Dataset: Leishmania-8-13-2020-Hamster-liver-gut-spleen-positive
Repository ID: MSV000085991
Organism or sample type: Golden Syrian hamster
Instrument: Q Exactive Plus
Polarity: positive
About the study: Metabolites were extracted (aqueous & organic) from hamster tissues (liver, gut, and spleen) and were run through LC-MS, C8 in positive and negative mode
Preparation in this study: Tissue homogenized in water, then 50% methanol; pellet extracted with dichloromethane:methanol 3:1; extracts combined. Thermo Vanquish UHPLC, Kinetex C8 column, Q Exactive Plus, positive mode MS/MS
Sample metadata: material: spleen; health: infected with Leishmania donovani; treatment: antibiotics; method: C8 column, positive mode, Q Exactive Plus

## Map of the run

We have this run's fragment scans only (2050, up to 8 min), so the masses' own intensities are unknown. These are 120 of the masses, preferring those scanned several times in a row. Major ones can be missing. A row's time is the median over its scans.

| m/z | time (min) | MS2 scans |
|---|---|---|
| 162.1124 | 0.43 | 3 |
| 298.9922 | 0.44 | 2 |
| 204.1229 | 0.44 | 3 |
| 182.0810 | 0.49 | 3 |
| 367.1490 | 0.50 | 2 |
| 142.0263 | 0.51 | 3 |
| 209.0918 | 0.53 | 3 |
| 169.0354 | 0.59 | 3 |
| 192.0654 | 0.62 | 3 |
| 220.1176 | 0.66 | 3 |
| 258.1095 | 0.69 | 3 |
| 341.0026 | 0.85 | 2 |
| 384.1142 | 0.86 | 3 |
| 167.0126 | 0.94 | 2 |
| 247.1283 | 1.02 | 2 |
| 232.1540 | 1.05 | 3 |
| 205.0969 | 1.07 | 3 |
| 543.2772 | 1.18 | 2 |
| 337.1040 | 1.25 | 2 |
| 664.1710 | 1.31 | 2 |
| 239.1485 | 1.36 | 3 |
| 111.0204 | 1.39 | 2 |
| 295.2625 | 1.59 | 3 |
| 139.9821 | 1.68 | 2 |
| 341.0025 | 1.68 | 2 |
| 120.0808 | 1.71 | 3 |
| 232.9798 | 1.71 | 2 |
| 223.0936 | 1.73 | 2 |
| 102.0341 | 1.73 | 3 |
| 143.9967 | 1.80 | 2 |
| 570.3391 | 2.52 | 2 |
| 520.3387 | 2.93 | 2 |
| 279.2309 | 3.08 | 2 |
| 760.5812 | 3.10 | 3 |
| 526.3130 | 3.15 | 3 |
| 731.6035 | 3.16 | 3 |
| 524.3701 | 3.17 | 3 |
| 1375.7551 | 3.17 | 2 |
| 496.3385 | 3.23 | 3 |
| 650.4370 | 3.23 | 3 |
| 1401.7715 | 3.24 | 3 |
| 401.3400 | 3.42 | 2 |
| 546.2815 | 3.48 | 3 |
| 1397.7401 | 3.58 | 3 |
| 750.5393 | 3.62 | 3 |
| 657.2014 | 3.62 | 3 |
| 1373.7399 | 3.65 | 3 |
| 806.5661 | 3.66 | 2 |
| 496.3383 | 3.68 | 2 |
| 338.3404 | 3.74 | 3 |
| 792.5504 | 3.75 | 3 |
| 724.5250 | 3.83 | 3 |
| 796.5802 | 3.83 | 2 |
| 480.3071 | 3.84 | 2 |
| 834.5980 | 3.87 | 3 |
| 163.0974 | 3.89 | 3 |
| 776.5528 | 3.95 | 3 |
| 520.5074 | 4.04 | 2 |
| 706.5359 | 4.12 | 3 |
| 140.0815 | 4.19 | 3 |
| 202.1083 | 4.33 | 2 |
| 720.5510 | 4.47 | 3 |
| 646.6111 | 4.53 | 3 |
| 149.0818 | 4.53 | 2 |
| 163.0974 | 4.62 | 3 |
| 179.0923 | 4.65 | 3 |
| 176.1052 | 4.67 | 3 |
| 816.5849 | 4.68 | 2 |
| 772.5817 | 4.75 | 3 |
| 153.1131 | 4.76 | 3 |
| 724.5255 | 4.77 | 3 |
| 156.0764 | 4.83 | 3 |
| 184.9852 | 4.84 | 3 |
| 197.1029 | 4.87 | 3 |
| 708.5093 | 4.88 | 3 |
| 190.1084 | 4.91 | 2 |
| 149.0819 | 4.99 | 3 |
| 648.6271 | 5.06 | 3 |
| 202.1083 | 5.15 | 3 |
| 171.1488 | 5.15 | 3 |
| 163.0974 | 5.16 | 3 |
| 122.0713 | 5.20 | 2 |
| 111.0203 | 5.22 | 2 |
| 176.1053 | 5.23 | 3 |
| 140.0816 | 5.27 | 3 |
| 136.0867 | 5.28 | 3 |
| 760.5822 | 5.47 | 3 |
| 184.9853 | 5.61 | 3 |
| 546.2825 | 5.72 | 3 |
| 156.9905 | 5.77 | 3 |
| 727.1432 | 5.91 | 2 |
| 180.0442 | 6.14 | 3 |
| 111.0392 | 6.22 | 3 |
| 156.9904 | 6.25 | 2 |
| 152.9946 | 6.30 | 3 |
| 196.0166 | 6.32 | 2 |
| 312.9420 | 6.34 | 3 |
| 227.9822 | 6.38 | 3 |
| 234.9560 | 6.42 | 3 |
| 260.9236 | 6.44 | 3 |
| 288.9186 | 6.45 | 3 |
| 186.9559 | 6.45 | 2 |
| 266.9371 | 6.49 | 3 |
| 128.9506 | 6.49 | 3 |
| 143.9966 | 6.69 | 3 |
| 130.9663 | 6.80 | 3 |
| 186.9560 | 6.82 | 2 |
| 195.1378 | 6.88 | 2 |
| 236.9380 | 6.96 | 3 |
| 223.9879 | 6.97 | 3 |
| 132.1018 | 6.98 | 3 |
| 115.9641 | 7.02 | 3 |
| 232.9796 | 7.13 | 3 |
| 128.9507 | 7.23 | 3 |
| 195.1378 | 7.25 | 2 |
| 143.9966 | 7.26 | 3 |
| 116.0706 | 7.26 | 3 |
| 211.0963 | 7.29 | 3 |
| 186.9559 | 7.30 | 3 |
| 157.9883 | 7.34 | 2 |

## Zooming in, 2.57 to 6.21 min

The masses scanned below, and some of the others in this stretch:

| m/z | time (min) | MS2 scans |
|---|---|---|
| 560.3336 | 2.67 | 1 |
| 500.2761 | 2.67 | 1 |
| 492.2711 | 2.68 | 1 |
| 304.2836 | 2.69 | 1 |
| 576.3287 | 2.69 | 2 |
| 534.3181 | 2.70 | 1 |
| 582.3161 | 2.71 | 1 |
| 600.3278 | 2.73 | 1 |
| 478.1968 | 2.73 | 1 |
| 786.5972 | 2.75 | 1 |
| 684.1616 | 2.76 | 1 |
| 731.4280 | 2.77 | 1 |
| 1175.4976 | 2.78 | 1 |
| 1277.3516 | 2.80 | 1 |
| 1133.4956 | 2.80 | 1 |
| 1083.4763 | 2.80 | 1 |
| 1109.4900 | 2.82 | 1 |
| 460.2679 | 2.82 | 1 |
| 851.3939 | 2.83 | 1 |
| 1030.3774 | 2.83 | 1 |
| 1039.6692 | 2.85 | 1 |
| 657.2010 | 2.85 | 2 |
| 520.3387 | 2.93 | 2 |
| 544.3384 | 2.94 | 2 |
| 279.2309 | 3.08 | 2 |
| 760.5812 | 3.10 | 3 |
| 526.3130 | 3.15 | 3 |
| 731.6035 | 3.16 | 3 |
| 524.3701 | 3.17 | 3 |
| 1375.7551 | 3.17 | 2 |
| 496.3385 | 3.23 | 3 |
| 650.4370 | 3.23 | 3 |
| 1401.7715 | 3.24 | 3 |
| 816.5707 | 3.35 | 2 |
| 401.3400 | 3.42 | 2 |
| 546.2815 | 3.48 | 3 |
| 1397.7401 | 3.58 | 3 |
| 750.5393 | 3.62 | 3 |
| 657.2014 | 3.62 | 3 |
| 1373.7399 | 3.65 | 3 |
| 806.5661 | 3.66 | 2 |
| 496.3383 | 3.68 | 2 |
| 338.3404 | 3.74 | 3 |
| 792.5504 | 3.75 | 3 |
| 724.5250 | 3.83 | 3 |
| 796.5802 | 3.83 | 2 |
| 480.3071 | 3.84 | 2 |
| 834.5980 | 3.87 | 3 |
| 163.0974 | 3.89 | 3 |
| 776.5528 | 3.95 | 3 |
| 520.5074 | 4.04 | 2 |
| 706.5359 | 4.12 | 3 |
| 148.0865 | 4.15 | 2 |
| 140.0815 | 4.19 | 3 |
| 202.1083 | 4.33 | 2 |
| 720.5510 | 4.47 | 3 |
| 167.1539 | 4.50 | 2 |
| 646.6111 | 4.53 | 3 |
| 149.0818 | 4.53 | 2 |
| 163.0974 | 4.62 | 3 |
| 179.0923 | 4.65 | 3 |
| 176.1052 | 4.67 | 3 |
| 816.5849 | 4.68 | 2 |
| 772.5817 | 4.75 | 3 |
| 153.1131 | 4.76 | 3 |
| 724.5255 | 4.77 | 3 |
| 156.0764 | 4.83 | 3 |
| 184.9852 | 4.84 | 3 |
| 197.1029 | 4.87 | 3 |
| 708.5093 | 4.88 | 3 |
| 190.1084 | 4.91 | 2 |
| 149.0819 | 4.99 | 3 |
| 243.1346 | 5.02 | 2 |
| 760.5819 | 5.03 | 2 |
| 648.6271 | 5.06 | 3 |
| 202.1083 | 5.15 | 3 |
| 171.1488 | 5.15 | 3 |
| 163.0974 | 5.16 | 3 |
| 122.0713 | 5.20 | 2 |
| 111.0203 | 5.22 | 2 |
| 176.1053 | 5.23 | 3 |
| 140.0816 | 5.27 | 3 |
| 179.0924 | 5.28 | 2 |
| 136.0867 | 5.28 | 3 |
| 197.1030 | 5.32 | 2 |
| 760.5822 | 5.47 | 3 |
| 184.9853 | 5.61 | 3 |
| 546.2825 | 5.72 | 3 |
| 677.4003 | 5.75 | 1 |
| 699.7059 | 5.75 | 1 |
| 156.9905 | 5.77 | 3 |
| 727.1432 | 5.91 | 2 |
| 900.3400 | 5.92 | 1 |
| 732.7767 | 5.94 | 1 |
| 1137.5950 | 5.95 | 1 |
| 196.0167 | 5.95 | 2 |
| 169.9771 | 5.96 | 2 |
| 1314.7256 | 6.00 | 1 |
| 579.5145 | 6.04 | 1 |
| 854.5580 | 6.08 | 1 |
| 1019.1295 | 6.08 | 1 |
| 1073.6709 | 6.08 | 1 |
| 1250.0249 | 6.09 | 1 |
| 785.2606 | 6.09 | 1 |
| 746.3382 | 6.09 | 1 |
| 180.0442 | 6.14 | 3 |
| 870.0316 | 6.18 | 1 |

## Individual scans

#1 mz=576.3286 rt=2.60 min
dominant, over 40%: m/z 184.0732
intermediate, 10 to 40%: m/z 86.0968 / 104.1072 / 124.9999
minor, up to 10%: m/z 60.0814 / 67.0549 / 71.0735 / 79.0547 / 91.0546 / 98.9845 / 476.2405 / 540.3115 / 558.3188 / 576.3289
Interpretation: C28H51NO9P+; most likely C28H50NO9P as [M+H]+. No structure assigned. Confidence 0.98. Likely class: Glycerophospholipids.

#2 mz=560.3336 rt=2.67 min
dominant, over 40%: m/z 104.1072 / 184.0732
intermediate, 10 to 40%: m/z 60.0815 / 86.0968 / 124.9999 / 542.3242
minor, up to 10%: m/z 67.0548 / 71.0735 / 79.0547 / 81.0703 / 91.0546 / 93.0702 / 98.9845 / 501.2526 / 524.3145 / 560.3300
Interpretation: Losses from the precursor: H2O to 542.3242. Fragments: 184.0732 C5H15NO4P+, 124.9999 C2H6O4P+, 104.1072 C5H14NO+, 86.0968 C5H12N+. C28H51NO8P+; most likely C28H50NO8P as [M+H]+. No structure assigned. Confidence 0.99. Likely class: Glycerophospholipids.

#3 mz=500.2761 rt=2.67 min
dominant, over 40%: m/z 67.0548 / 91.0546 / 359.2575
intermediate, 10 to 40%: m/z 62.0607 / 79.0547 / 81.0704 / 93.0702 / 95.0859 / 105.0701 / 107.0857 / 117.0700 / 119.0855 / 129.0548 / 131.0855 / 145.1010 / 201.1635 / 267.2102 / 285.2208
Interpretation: Losses from the precursor: C2H8NO4P to 359.2575. Fragments: 359.2575 C23H35O3+, 131.0855 C10H11+, 93.0702 C7H9+, 91.0546 C7H7+, 67.0548 C5H7+, 62.0607 C2H8NO+. Likely the lipid LPE 20:5 (C25H42NO7P, [M+H]+). Confidence 0.84.

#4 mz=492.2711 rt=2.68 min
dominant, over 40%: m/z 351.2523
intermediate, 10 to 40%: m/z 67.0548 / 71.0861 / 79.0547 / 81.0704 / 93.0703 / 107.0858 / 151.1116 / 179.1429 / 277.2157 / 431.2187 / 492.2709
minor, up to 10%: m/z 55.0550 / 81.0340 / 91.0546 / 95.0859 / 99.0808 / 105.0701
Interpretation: Losses from the precursor: C2H8NO4P to 351.2523. Assigned ions: 431.2187 C21H36O7P+, 351.2523 C21H35O4+, 277.2157 C18H29O2+, 93.0703 C7H9+, 81.0704 C6H9+, 67.0548 C5H7+. Tentative composition C23H43NO8P+. Confidence 0.78. Likely class: Glycerophospholipids.

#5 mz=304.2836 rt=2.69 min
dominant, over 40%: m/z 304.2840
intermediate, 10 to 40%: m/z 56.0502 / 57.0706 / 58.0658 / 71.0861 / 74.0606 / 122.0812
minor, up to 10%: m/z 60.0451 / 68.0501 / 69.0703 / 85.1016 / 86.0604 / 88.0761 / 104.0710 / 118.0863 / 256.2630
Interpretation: C17H38NO3+; most likely C17H37NO3 as [M+H]+. No structure assigned. Confidence 0.83. Likely class: Organonitrogen compounds.
Candidates for C17H37NO3 [M+H]+, with the chance of each:
  N,N-bis(2-hydroxyethyl)tridecan-1-amine oxide, CCCCCCCCCCCCC[N+]([O-])(CCO)CCO 0.49
  not listed 0.51

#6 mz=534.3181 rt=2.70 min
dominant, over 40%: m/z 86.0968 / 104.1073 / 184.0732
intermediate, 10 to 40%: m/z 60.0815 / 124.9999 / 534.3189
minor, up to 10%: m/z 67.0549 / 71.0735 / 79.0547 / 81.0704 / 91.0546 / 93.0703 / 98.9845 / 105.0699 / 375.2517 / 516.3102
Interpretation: Likely the lipid PC 18:2 (C26H48NO8P, [M+H]+). Confidence 0.72.

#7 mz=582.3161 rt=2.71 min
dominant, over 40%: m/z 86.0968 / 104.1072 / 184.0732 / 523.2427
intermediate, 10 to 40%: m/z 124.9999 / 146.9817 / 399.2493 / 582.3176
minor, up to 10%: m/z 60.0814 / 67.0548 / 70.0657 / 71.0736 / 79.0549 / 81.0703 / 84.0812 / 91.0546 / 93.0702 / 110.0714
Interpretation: Elutes with scan 2, and together they fit one molecule, C28H50NO8P, as [M+H]+ there and [M+Na]+ here. Going by this scan only: Tentative composition C30H49NO8P+. This ion alone may not settle the call. Confidence 0.72.

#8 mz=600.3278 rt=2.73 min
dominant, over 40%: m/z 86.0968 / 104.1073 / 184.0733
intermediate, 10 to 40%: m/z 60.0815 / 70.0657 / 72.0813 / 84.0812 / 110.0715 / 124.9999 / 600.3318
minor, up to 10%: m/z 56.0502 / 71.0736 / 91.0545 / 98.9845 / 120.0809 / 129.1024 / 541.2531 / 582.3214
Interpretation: C30H51NO9P+; most likely C30H50NO9P as [M+H]+. No structure assigned. Confidence 0.71. Likely class: Glycerophospholipids.

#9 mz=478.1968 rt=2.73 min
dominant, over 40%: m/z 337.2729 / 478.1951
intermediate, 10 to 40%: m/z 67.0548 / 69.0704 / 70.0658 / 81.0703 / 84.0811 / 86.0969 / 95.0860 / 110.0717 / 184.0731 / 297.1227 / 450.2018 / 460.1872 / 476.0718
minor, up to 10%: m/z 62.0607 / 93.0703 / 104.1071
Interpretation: Losses from the precursor: H2O to 460.1872. Small ions: 95.0860 C7H11+, 86.0969 C5H12N+, 81.0703 C6H9+, 70.0658 C4H8N+, 67.0548 C5H7+. Often a marker: 70.0658 (proline immonium); isomers are possible. No formula scored well. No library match.

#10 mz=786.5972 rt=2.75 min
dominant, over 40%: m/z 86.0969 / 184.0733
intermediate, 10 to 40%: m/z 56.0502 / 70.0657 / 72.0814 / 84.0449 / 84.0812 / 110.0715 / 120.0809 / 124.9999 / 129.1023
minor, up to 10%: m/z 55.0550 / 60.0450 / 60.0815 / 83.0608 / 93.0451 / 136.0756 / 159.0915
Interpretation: Fragments: 184.0733 C5H15NO4P+, 86.0969 C5H12N+. Level 3: PC 36:2 | C44H84NO8P | [M+H]+. Sum composition; the individual chains are not resolved.

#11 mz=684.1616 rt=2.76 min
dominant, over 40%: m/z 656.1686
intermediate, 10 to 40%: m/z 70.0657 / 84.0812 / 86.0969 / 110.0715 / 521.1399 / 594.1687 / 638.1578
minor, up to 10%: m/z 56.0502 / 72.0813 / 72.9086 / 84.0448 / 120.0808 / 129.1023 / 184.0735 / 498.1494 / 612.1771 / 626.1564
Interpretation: Losses from the precursor: CO to 656.1686, CH2O2 to 638.1578. Small ions: 120.0808 C8H10N+, 86.0969 C5H12N+, 84.0812 C5H10N+, 72.0813 C4H10N+, 70.0657 C4H8N+. No formula scored well. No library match.

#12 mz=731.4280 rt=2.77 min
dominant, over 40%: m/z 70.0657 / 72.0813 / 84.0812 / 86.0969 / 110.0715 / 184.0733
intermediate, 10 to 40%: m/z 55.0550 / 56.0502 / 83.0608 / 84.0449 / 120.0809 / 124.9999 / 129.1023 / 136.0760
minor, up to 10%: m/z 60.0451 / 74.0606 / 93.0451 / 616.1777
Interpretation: Small ions: 120.0809 C8H10N+, 86.0969 C5H12N+, 84.0812 C5H10N+, 72.0813 C4H10N+, 70.0657 C4H8N+. Often a marker: 120.0809 (phenylalanine immonium), 84.0812 (lysine or pipecolate immonium), 70.0657 (proline immonium); isomers are possible. No formula scored well. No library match.

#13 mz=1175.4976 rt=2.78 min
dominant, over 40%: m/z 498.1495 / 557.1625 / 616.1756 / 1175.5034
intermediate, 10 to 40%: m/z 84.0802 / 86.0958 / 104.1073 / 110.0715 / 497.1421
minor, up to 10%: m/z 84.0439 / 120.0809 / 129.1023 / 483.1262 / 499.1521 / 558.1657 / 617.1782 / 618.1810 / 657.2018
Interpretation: Small ions: 110.0715 C5H8N3+, 104.1073 C5H14NO+, 86.0958 C5H12N+, 84.0802 C5H10N+. Often a marker: 104.1073 (choline); isomers are possible. No formula scored well. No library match.

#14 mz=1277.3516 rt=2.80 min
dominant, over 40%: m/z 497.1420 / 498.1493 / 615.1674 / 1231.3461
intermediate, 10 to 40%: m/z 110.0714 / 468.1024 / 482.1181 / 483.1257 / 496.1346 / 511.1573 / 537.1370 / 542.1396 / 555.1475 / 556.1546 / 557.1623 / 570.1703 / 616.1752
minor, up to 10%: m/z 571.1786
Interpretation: Small ions: 110.0714 C5H8N3+. Often a marker: 110.0714 (histidine immonium); isomers are possible. No formula scored well. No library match.

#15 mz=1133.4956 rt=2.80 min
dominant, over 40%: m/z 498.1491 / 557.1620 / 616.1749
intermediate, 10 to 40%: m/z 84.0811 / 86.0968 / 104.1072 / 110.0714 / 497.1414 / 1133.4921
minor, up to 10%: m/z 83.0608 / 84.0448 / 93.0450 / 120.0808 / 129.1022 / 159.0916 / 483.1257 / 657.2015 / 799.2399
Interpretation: Small ions: 110.0714 C5H8N3+, 104.1072 C5H14NO+, 86.0968 C5H12N+, 84.0811 C5H10N+. Often a marker: 110.0714 (histidine immonium), 104.1072 (choline); isomers are possible. No formula scored well. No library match.

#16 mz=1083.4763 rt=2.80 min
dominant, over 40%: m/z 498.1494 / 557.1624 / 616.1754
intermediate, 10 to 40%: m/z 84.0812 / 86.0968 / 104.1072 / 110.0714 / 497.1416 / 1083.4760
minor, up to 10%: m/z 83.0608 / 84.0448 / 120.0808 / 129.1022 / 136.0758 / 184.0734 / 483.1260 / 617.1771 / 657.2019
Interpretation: Small ions: 120.0808 C8H10N+, 110.0714 C5H8N3+, 104.1072 C5H14NO+, 86.0968 C5H12N+, 84.0812 C5H10N+. Often a marker: 104.1072 (choline); isomers are possible. No formula scored well. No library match.

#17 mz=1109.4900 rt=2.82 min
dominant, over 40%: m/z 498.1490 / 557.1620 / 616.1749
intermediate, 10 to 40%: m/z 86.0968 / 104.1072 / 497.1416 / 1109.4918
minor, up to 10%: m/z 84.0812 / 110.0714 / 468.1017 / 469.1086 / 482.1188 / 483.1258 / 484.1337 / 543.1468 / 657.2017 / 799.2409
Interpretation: Small ions: 104.1072 C5H14NO+, 86.0968 C5H12N+. Often a marker: 104.1072 (choline); isomers are possible. No formula scored well. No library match.

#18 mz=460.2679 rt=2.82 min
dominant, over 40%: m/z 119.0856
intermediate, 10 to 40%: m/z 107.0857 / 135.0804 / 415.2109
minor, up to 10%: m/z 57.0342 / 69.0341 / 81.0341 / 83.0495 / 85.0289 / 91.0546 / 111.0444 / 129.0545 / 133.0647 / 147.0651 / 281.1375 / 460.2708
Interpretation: Losses from the precursor: C2H7N to 415.2109. Tentative composition C26H38NO6+. This ion alone may not settle the call. Confidence 0.51.

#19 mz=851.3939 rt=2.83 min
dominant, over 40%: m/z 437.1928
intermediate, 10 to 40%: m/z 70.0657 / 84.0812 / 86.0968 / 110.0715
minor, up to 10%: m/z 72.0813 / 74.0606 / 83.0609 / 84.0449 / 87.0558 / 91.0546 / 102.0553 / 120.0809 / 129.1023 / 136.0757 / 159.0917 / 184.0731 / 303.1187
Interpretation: Small ions: 110.0715 C5H8N3+, 86.0968 C5H12N+, 84.0812 C5H10N+, 72.0813 C4H10N+, 70.0657 C4H8N+. No formula scored well. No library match.

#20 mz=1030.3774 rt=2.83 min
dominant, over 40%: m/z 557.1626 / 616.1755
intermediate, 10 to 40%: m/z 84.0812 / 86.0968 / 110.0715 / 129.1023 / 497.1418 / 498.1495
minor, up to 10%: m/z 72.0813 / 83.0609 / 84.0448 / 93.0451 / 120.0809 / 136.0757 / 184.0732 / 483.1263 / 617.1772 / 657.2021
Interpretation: Small ions: 120.0809 C8H10N+, 110.0715 C5H8N3+, 86.0968 C5H12N+, 84.0812 C5H10N+, 72.0813 C4H10N+. Often a marker: 110.0715 (histidine immonium), 84.0812 (lysine or pipecolate immonium); isomers are possible. No formula scored well. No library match.

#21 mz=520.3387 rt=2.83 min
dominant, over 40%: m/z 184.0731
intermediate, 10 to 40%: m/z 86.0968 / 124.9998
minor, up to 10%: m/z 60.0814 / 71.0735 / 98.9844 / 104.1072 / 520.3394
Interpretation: Fragments are those of a lysophosphatidylcholine. Mass fits LPC 18:2, C26H50NO7P, as [M+H]+.

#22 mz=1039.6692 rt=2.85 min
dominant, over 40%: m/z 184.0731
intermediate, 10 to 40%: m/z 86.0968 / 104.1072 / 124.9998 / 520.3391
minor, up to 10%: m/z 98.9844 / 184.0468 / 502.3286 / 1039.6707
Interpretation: Appears at about the same time as scan 21, and the two masses fit one molecule, C26H50NO7P, as [M+H]+ there and [2M+H]+ here. That would make the ion C52H101N2O14P2+.

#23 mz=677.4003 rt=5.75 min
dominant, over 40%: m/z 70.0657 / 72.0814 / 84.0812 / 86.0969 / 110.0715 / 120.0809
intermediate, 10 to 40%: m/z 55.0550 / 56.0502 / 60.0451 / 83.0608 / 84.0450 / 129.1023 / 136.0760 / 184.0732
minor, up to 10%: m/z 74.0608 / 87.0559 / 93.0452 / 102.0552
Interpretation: Small ions: 120.0809 C8H10N+, 86.0969 C5H12N+, 84.0812 C5H10N+, 72.0814 C4H10N+, 70.0657 C4H8N+. Often a marker: 120.0809 (phenylalanine immonium), 84.0812 (lysine or pipecolate immonium), 70.0657 (proline immonium); isomers are possible. No formula scored well. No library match.

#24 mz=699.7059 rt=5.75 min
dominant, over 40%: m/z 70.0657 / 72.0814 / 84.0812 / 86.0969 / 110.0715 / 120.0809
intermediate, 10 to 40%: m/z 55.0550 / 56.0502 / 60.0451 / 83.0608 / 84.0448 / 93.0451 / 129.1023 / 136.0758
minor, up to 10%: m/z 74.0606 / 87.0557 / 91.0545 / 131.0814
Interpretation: Small ions: 120.0809 C8H10N+, 86.0969 C5H12N+, 84.0812 C5H10N+, 72.0814 C4H10N+, 70.0657 C4H8N+. Often a marker: 120.0809 (phenylalanine immonium), 84.0812 (lysine or pipecolate immonium), 70.0657 (proline immonium); isomers are possible. No formula scored well. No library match.

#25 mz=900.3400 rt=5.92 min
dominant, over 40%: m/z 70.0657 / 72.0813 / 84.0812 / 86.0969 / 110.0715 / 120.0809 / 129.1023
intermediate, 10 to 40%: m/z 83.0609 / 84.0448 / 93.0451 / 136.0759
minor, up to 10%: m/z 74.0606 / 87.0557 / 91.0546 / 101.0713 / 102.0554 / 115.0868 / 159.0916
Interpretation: Small ions: 110.0715 C5H8N3+, 86.0969 C5H12N+, 84.0812 C5H10N+, 72.0813 C4H10N+, 70.0657 C4H8N+. Often a marker: 110.0715 (histidine immonium), 86.0969 (leucine or isoleucine immonium), 84.0812 (lysine or pipecolate immonium); isomers are possible. No formula scored well. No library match.

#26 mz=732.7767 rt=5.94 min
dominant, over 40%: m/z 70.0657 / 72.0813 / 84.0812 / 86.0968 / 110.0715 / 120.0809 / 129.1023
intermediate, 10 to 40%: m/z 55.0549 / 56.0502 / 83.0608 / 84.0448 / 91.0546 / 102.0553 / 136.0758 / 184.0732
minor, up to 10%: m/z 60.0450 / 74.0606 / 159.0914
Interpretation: Small ions: 110.0715 C5H8N3+, 86.0968 C5H12N+, 84.0812 C5H10N+, 72.0813 C4H10N+, 70.0657 C4H8N+. Often a marker: 110.0715 (histidine immonium), 84.0812 (lysine or pipecolate immonium), 70.0657 (proline immonium); isomers are possible. No formula scored well. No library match.

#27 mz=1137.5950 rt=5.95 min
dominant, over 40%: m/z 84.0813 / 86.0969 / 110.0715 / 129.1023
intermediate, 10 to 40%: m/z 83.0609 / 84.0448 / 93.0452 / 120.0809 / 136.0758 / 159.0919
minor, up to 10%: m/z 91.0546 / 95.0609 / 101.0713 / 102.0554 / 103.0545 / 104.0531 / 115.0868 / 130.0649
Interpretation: Small ions: 120.0809 C8H10N+, 86.0969 C5H12N+, 84.0813 C5H10N+, 84.0448 C4H6NO+, 83.0609 C4H7N2+. Often a marker: 120.0809 (phenylalanine immonium), 84.0813 (lysine or pipecolate immonium), 84.0448 (glutamate or glutamine fragment); isomers are possible. No formula scored well. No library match.

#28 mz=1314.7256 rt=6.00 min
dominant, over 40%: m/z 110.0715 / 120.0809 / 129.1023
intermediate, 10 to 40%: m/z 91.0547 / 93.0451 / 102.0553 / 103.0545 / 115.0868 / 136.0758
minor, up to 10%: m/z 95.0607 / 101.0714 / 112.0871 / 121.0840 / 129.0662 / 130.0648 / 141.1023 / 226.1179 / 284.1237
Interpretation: Small ions: 120.0809 C8H10N+, 103.0545 C8H7+, 102.0553 C4H8NO2+, 93.0451 C5H5N2+, 91.0547 C7H7+. Often a marker: 120.0809 (phenylalanine immonium), 91.0547 (benzyl or tropylium); isomers are possible. No formula scored well. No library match.

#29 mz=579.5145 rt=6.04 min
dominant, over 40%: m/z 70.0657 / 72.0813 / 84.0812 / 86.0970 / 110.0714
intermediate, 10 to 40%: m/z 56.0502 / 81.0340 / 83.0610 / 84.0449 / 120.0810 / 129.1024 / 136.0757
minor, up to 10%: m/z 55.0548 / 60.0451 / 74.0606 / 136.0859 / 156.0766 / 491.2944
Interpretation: Small ions: 110.0714 C5H8N3+, 86.0970 C5H12N+, 84.0812 C5H10N+, 72.0813 C4H10N+, 70.0657 C4H8N+. Often a marker: 110.0714 (histidine immonium), 86.0970 (leucine or isoleucine immonium), 84.0812 (lysine or pipecolate immonium); isomers are possible. No formula scored well. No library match.

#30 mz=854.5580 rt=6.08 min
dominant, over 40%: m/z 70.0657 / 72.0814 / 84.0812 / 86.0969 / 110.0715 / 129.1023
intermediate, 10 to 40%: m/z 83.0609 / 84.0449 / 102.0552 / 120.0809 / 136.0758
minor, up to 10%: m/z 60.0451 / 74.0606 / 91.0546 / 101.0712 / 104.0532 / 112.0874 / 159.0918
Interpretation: Small ions: 86.0969 C5H12N+, 84.0812 C5H10N+, 84.0449 C4H6NO+, 72.0814 C4H10N+, 70.0657 C4H8N+. Often a marker: 86.0969 (leucine or isoleucine immonium), 84.0812 (lysine or pipecolate immonium), 84.0449 (glutamate or glutamine fragment); isomers are possible. No formula scored well. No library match.

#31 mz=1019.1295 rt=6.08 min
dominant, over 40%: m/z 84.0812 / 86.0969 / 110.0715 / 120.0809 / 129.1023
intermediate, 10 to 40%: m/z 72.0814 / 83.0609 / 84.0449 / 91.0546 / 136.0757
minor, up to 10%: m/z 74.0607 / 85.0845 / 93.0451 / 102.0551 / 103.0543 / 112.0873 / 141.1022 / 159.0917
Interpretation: Small ions: 120.0809 C8H10N+, 86.0969 C5H12N+, 84.0812 C5H10N+, 84.0449 C4H6NO+, 72.0814 C4H10N+. Often a marker: 120.0809 (phenylalanine immonium), 86.0969 (leucine or isoleucine immonium), 84.0812 (lysine or pipecolate immonium); isomers are possible. No formula scored well. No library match.

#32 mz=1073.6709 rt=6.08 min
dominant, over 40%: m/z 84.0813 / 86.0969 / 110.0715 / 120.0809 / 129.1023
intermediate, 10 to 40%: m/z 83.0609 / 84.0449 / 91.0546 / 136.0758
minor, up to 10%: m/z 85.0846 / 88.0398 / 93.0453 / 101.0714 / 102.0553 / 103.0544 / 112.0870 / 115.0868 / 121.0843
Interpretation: Small ions: 120.0809 C8H10N+, 86.0969 C5H12N+, 84.0813 C5H10N+, 84.0449 C4H6NO+, 83.0609 C4H7N2+. Often a marker: 120.0809 (phenylalanine immonium), 86.0969 (leucine or isoleucine immonium), 84.0813 (lysine or pipecolate immonium); isomers are possible. No formula scored well. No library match.

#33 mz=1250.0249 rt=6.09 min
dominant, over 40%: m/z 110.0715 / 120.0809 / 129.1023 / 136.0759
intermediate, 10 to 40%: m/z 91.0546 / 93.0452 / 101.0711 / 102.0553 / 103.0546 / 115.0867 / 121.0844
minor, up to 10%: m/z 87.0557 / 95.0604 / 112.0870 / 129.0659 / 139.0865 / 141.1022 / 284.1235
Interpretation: Small ions: 120.0809 C8H10N+, 110.0715 C5H8N3+, 103.0546 C8H7+, 93.0452 C5H5N2+, 91.0546 C7H7+. Often a marker: 120.0809 (phenylalanine immonium), 110.0715 (histidine immonium), 91.0546 (benzyl or tropylium); isomers are possible. No formula scored well. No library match.

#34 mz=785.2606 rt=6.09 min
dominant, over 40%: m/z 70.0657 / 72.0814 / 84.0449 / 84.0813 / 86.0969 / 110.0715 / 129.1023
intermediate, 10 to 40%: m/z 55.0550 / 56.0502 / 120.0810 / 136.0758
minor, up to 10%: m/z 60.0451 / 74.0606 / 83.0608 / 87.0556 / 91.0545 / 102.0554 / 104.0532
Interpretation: Small ions: 86.0969 C5H12N+, 84.0813 C5H10N+, 84.0449 C4H6NO+, 72.0814 C4H10N+, 70.0657 C4H8N+. Often a marker: 86.0969 (leucine or isoleucine immonium), 84.0813 (lysine or pipecolate immonium), 84.0449 (glutamate or glutamine fragment); isomers are possible. No formula scored well. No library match.

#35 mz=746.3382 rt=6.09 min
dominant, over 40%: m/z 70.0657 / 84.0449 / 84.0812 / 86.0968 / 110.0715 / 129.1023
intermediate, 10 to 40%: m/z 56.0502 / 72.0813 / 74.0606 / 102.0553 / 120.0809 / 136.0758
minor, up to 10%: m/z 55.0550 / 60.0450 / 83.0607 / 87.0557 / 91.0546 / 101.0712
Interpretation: Small ions: 86.0968 C5H12N+, 84.0812 C5H10N+, 84.0449 C4H6NO+, 72.0813 C4H10N+, 70.0657 C4H8N+. Often a marker: 86.0968 (leucine or isoleucine immonium), 84.0812 (lysine or pipecolate immonium), 84.0449 (glutamate or glutamine fragment); isomers are possible. No formula scored well. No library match.

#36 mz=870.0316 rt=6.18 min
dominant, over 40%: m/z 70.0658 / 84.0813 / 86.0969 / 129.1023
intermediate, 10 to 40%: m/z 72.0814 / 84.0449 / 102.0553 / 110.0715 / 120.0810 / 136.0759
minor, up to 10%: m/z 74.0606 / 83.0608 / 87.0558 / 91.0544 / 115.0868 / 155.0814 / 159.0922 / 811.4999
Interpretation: Small ions: 110.0715 C5H8N3+, 86.0969 C5H12N+, 84.0813 C5H10N+, 84.0449 C4H6NO+, 70.0658 C4H8N+. Often a marker: 110.0715 (histidine immonium), 86.0969 (leucine or isoleucine immonium), 84.0813 (lysine or pipecolate immonium); isomers are possible. No formula scored well. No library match.

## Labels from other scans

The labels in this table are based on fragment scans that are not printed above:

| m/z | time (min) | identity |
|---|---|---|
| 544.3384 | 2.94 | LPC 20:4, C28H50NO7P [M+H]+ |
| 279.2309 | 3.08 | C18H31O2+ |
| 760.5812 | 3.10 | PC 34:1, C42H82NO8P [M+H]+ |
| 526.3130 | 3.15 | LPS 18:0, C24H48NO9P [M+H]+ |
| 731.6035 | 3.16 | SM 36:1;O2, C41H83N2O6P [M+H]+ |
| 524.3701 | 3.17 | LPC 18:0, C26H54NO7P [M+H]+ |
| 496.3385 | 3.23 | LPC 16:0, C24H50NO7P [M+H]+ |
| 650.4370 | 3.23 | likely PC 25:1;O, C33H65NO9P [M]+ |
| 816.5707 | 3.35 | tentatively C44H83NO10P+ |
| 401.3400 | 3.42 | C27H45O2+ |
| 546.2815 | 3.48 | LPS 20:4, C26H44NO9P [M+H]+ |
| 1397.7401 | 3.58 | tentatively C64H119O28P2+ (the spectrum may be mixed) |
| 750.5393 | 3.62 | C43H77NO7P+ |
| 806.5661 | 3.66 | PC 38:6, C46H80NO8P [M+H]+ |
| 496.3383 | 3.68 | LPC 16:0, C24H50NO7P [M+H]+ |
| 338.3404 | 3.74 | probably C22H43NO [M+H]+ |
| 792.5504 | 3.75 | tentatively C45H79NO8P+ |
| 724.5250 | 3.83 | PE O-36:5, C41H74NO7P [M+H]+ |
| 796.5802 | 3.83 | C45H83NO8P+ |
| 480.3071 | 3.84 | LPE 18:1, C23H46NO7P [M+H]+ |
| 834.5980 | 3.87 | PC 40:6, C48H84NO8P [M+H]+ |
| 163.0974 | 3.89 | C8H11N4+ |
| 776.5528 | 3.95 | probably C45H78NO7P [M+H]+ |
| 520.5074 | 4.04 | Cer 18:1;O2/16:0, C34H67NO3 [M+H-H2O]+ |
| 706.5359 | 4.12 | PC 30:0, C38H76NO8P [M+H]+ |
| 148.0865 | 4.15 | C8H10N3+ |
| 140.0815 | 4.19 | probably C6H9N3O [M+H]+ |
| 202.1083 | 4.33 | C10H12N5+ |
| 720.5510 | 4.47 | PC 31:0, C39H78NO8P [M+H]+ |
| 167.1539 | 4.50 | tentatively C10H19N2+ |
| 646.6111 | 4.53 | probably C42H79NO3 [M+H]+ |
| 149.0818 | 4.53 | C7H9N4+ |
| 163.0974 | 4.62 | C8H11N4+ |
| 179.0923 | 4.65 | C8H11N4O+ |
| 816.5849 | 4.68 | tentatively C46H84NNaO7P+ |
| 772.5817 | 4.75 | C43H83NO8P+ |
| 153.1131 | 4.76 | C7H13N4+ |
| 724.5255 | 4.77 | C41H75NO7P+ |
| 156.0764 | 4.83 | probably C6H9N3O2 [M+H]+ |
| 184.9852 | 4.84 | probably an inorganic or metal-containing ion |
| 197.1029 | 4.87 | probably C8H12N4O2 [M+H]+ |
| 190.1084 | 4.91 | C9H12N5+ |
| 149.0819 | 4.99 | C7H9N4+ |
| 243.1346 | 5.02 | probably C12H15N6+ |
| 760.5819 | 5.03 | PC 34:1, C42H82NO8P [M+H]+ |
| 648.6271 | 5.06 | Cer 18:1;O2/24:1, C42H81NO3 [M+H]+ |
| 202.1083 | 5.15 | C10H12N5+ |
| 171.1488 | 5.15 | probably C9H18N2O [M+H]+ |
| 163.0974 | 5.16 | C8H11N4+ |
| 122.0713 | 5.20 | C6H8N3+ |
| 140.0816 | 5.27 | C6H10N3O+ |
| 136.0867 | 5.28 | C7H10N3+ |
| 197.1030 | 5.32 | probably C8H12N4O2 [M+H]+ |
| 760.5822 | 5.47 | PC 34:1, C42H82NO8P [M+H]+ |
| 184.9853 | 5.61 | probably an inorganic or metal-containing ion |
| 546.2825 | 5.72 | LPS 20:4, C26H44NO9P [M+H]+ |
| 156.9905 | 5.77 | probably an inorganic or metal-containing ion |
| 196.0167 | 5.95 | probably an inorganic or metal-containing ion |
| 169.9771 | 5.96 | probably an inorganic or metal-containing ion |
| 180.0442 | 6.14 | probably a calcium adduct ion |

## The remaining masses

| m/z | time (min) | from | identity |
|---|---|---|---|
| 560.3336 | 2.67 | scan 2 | probably C28H50NO8P [M+H]+ |
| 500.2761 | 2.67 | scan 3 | likely LPE 20:5, C25H42NO7P [M+H]+ |
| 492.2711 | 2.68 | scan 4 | tentatively C23H43NO8P+ |
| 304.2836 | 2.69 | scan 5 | probably C17H37NO3 [M+H]+ |
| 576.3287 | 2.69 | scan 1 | probably C28H50NO9P [M+H]+ |
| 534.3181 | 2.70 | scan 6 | likely PC 18:2, C26H48NO8P [M+H]+ |
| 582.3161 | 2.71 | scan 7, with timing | tentatively C30H49NO8P+, though it may just be [M+Na]+ of the molecule that gives 560.3336 (C28H50NO8P) |
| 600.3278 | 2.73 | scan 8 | probably C30H50NO9P [M+H]+ |
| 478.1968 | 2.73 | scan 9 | unassigned |
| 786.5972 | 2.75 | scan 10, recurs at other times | PC 36:2, C44H84NO8P [M+H]+ (perhaps background, or a peak's tail) |
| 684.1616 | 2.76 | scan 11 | unassigned |
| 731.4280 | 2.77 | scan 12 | unassigned |
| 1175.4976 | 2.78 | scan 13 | unassigned |
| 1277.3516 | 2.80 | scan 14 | unassigned |
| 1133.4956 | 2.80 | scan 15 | unassigned |
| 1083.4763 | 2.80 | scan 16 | unassigned |
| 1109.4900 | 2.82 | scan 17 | unassigned |
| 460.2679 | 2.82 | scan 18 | tentatively C26H38NO6+ |
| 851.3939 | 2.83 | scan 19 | unassigned |
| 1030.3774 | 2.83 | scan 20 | unassigned |
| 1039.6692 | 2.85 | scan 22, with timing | probably [2M+H]+ of the molecule that gives 520.3387 (LPC 18:2) |
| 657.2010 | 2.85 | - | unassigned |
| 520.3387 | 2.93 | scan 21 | LPC 18:2, C26H50NO7P [M+H]+ |
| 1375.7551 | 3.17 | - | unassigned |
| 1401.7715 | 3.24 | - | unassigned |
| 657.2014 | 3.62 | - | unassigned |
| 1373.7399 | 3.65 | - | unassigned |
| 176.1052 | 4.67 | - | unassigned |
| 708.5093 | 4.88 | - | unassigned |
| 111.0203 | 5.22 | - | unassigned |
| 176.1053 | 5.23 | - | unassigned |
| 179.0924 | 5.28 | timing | probably [M+H-H2O]+ of the molecule that gives 197.1030 (C8H12N4O2) |
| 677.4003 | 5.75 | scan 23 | unassigned |
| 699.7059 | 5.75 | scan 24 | unassigned |
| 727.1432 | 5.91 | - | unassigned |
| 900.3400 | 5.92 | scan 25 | unassigned |
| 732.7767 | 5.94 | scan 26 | unassigned |
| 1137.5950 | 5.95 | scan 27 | unassigned |
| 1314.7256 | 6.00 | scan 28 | unassigned |
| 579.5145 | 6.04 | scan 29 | unassigned |
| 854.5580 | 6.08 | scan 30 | unassigned |
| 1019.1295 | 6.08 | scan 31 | unassigned |
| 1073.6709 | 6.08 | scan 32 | unassigned |
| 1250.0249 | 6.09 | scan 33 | unassigned |
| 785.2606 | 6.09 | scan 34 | unassigned |
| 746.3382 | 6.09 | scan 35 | unassigned |
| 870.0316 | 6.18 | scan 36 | unassigned |

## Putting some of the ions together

- At 2.93 min, 2 masses probably come from one molecule, LPC 18:2 (C26H50NO7P): 520.3387 [M+H]+ and 1039.6692 [2M+H]+.
- At 5.32 min, 2 masses probably come from one molecule, C8H12N4O2: 197.1030 [M+H]+ and 179.0924 [M+H-H2O]+.